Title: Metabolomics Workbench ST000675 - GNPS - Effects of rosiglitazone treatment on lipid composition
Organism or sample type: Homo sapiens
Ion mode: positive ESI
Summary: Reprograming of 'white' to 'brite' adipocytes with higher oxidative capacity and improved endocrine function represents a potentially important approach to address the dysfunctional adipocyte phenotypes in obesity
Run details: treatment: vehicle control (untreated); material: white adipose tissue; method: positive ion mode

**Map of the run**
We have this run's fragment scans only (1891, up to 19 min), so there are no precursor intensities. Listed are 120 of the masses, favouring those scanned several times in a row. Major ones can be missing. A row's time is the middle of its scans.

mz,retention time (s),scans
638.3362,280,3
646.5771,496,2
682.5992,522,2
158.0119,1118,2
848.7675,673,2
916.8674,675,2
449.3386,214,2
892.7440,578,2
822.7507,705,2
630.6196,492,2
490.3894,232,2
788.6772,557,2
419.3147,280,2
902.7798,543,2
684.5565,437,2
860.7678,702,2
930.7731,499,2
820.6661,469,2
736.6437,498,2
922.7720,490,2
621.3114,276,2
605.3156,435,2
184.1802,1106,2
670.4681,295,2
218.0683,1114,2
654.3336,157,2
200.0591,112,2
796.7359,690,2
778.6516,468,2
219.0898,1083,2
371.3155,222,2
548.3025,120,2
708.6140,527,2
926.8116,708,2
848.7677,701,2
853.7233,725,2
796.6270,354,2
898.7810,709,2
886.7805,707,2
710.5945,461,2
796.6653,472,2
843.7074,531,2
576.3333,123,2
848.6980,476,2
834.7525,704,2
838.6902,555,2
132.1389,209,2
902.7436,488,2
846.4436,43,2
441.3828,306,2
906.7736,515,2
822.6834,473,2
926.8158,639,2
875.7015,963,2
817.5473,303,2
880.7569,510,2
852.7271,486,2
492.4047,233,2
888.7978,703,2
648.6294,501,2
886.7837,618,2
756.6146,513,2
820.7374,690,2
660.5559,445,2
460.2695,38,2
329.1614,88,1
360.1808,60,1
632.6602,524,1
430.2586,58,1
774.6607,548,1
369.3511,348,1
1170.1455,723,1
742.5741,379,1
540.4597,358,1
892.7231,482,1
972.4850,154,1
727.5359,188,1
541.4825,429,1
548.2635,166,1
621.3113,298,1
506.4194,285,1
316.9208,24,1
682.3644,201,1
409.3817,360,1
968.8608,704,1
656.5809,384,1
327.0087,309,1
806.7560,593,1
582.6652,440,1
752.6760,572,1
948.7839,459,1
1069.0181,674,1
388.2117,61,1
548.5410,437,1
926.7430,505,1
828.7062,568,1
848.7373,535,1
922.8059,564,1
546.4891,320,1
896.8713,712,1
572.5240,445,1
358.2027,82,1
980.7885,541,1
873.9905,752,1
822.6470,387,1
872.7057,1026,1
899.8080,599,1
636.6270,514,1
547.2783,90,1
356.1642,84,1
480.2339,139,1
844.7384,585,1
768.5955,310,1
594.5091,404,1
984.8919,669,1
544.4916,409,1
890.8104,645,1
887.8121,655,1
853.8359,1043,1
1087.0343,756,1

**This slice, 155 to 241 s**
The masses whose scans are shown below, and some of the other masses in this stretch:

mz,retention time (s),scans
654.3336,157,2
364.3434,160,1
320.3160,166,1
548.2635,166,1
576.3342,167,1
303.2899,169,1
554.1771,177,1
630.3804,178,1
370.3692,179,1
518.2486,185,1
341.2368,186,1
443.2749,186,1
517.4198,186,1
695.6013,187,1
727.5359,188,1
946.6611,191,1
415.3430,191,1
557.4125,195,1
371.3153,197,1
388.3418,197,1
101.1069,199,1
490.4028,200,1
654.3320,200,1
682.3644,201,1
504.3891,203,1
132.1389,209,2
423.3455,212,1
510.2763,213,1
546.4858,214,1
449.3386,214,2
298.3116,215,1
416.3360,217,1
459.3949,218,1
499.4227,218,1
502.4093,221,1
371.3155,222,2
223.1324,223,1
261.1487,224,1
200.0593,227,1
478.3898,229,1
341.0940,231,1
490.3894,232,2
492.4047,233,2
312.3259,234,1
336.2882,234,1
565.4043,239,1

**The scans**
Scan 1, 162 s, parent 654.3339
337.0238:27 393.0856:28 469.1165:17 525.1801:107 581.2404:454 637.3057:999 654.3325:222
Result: [M+NH4]+ of C33H50O8P2; best candidate, uncertain: CC(C)(C)c1ccc(OP2(=O)OCC3(CO2)COP(=O)(Oc2ccc(C(C)(C)C)cc2C(C)(C)C)OC3)c(C(C)(C)C)c1. A better scan would help confirm this. Estimated probability 0.52.
Peaks:
  525.1801 = C25H35O8P2+ (C8H19N lost)
  581.2404 = C29H43O8P2+ (C4H11N lost)
  637.3057 = C33H51O8P2+ (NH3 lost)
  654.3325 = precursor
Candidates for C33H50O8P2 [M+NH4]+, with the chance of each:
  CC(C)(C)c1ccc(OP2(=O)OCC3(CO2)COP(=O)(Oc2ccc(C(C)(C)C)cc2C(C)(C)C)OC3)c(C(C)(C)C)c1, p=0.52
  not listed, p=0.48

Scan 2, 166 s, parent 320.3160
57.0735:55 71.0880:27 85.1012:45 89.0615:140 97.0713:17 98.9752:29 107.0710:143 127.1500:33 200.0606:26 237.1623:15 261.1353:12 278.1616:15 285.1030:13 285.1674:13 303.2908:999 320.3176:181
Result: Tentatively 2-(2-tetradecoxyethoxy)ethanol, CCCCCCCCCCCCCCOCCOCCO or a related isomer (C18H38O3, [M+NH4]+). Estimated probability 0.60.
Peaks:
  85.1012 = C6H13+
  107.0710 = C4H11O3+
  303.2908 = C18H39O3+ (NH3 lost)
  320.3176 = precursor

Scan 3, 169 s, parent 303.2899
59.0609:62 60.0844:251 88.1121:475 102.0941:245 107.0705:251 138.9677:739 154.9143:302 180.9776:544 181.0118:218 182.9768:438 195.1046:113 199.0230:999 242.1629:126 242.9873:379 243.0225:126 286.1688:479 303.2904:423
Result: Elutes with scan 2, and the two masses fit one molecule, C18H38O3, as [M+NH4]+ there and [M+H]+ here. The ion is then C18H39O3+.

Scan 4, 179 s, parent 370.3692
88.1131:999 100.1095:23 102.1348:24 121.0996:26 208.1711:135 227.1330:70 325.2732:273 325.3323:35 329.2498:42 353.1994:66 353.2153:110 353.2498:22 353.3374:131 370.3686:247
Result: Composition C23H48NO2+; not identified further. A better scan would help confirm this. Estimated probability 0.96.
Peaks:
  88.1131 = C5H14N+
  370.3686 = precursor

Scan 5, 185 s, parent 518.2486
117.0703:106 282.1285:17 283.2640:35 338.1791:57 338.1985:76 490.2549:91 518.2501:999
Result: Losses from the precursor: CO to 490.2549. Low-mass fragments fit 117.0703 C9H9+. Tentative formulas, best first: C24H41NO9P+, score 0.15. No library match.

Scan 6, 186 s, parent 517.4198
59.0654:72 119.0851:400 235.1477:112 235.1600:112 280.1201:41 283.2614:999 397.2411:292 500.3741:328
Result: Best ion formula, uncertain: C28H57N2O6+. Another ion of the same compound would help confirm this. Estimated probability 0.64.
Peaks:
  119.0851 = C9H11+
  235.1477 = C18H19+
  283.2614 = C18H35O2+

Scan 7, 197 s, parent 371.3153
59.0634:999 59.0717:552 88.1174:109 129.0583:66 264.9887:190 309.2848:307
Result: Best ion formula, uncertain: C22H43O4+. Another ion of the same compound would help confirm this.

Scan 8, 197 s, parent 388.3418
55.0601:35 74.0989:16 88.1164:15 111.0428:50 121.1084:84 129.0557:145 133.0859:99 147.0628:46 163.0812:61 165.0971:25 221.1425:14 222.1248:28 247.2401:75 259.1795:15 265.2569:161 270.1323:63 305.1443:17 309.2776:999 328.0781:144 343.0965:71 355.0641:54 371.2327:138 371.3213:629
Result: Tentatively 2-(2-hydroxyethoxy)ethyl (Z)-octadec-9-enoate, CCCCCCCCC=CCCCCCCCC(=O)OCCOCCO or a related isomer (C22H42O4, [M+NH4]+). Estimated probability 0.53. Class: Fatty Acyls. A better scan would help confirm this.
Peaks:
  111.0428 = C6H7O2+
  129.0557 = C6H9O3+
  309.2776 = C20H37O2+

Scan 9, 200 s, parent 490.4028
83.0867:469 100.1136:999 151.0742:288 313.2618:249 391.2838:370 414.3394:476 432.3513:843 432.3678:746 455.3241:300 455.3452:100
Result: Low-mass fragments fit 100.1136 C6H14N+, 83.0867 C6H11+. Formula: undetermined. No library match.

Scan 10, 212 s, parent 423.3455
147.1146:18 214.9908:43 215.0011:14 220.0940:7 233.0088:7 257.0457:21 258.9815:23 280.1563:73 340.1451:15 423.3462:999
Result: Best ion formula, uncertain: C24H48NaO4+. Another ion of the same compound would help confirm this.

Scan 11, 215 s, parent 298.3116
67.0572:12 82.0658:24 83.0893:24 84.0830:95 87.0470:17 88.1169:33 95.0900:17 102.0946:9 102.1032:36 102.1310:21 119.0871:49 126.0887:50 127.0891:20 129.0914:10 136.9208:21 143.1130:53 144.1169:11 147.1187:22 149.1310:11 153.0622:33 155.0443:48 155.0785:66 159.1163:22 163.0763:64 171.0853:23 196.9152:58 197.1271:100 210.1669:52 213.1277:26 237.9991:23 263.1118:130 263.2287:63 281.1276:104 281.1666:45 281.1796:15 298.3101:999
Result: Low-mass fragments fit 82.0658 C5H8N+. Formula: undetermined. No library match.

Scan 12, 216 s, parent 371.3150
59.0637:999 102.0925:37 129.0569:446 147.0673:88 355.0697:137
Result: Best ion formula, uncertain: C22H43O4+. Another ion of the same compound would help confirm this.

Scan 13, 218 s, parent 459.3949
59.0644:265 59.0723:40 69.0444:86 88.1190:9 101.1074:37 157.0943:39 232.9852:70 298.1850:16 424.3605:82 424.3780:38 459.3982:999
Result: Losses from the precursor: H2O + NH3 to 424.3605. Low-mass fragments fit 101.1074 C5H13N2+, 69.0444 C3H5N2+. Formula: undetermined. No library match.

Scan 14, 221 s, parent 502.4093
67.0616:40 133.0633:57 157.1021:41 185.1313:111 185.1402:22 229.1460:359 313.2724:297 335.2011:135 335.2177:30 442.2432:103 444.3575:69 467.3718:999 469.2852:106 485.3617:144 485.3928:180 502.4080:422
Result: Composition C28H56NO6+; not identified further. Estimated probability 0.99. Class: Glycerolipids.
Peaks:
  157.1021 = C12H13+
  185.1313 = C14H17+
  313.2724 = C19H37O3+ (C9H19NO3 lost)
  467.3718 = C28H51O5+ (H2O + NH3 lost)
  502.4080 = precursor

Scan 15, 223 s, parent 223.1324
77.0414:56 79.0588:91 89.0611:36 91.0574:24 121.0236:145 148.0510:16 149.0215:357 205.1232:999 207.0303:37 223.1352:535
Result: Ion C13H19O3+, likely [M+H]+ of C13H18O3; structure open. Estimated probability 0.93.
Peaks:
  205.1232 = C13H17O2+ (H2O lost)
  223.1352 = precursor
Candidates for C13H18O3 [M+H]+, with the chance of each:
  1-Hydroxyibuprofen, CC(C(=O)O)c1ccc(C(O)C(C)C)cc1, p=0.08
  2-hydroxy-3,5-di(propan-2-yl)benzoic acid, CC(C)c1cc(C(=O)O)c(O)c(C(C)C)c1, p=0.05
  not listed, p=0.87

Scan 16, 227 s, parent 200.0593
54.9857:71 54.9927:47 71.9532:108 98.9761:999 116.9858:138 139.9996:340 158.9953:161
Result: Reads as calcium adduct ion (CaC7H14NO3+). Estimated probability 0.58.

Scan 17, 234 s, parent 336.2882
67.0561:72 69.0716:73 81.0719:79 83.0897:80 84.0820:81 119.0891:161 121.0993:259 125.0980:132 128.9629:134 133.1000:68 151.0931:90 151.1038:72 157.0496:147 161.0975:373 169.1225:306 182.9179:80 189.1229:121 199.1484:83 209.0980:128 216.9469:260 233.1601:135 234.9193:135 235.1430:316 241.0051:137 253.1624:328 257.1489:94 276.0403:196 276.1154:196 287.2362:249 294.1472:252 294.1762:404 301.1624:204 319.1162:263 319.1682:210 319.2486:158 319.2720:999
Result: Best ion formula, uncertain: C21H38NO2+.

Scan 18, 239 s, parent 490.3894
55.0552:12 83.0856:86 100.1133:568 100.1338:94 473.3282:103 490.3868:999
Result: Best ion formula, uncertain: C30H52NO4+. A better scan would help confirm this. Estimated probability 0.81.
Peaks:
  83.0856 = C6H11+
  100.1133 = C6H14N+
  490.3868 = precursor

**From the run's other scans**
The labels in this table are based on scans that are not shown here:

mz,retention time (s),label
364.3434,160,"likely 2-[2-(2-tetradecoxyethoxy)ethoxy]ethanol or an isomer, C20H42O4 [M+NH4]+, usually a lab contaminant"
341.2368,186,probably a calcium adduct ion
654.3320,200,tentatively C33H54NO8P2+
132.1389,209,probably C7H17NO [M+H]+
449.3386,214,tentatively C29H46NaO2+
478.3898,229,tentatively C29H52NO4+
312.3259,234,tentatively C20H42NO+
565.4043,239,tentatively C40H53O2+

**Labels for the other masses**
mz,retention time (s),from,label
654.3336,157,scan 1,"tentatively CC(C)(C)c1ccc(OP2(=O)OCC3(CO2)COP(=O)(Oc2ccc(C(C)(C)C)cc2C(C)(C)C)OC3)c(C(C)(C)C)c1, C33H50O8P2 [M+NH4]+, usually a lab contaminant"
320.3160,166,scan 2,"tentatively 2-(2-tetradecoxyethoxy)ethanol or an isomer, C18H38O3 [M+NH4]+, usually a lab contaminant"
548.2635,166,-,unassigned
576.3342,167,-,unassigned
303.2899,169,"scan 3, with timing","probably [M+H]+ of the molecule that gives 320.3160 (tentatively 2-(2-tetradecoxyethoxy)ethanol or an isomer), usually a lab contaminant"
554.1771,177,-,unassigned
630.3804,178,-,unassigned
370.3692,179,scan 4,probably C23H48NO2+
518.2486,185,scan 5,unassigned
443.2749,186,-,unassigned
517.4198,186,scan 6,tentatively C28H57N2O6+
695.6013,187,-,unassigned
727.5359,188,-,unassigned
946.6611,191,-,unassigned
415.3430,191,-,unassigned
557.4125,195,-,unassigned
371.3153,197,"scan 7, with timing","probably [M+H]+ of the molecule that gives 388.3418 (C22H42O4), usually a lab contaminant"
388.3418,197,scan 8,"tentatively 2-(2-hydroxyethoxy)ethyl (Z)-octadec-9-enoate or an isomer, C22H42O4 [M+NH4]+, usually a lab contaminant"
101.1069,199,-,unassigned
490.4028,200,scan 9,unassigned
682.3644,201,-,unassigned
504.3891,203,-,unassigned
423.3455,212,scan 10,tentatively C24H48NaO4+
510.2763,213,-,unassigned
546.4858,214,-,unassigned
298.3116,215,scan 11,unassigned
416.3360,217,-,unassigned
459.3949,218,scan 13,unassigned
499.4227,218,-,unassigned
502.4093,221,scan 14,C28H56NO6+
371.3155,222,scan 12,tentatively C22H43O4+
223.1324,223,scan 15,probably C13H18O3 [M+H]+
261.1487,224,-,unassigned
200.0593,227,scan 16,probably a calcium adduct ion
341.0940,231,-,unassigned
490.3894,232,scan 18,tentatively C30H52NO4+
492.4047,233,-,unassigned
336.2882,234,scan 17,tentatively C21H38NO2+

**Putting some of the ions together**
- At 166 s, 2 masses probably come from one molecule, tentatively 2-(2-tetradecoxyethoxy)ethanol or an isomer (C18H38O3), usually a lab contaminant: 320.3160 [M+NH4]+ and 303.2899 [M+H]+.
- At 197 s, 2 masses probably come from one molecule, tentatively 2-(2-hydroxyethoxy)ethyl (Z)-octadec-9-enoate or an isomer (C22H42O4), usually a lab contaminant: 388.3418 [M+NH4]+ and 371.3153 [M+H]+.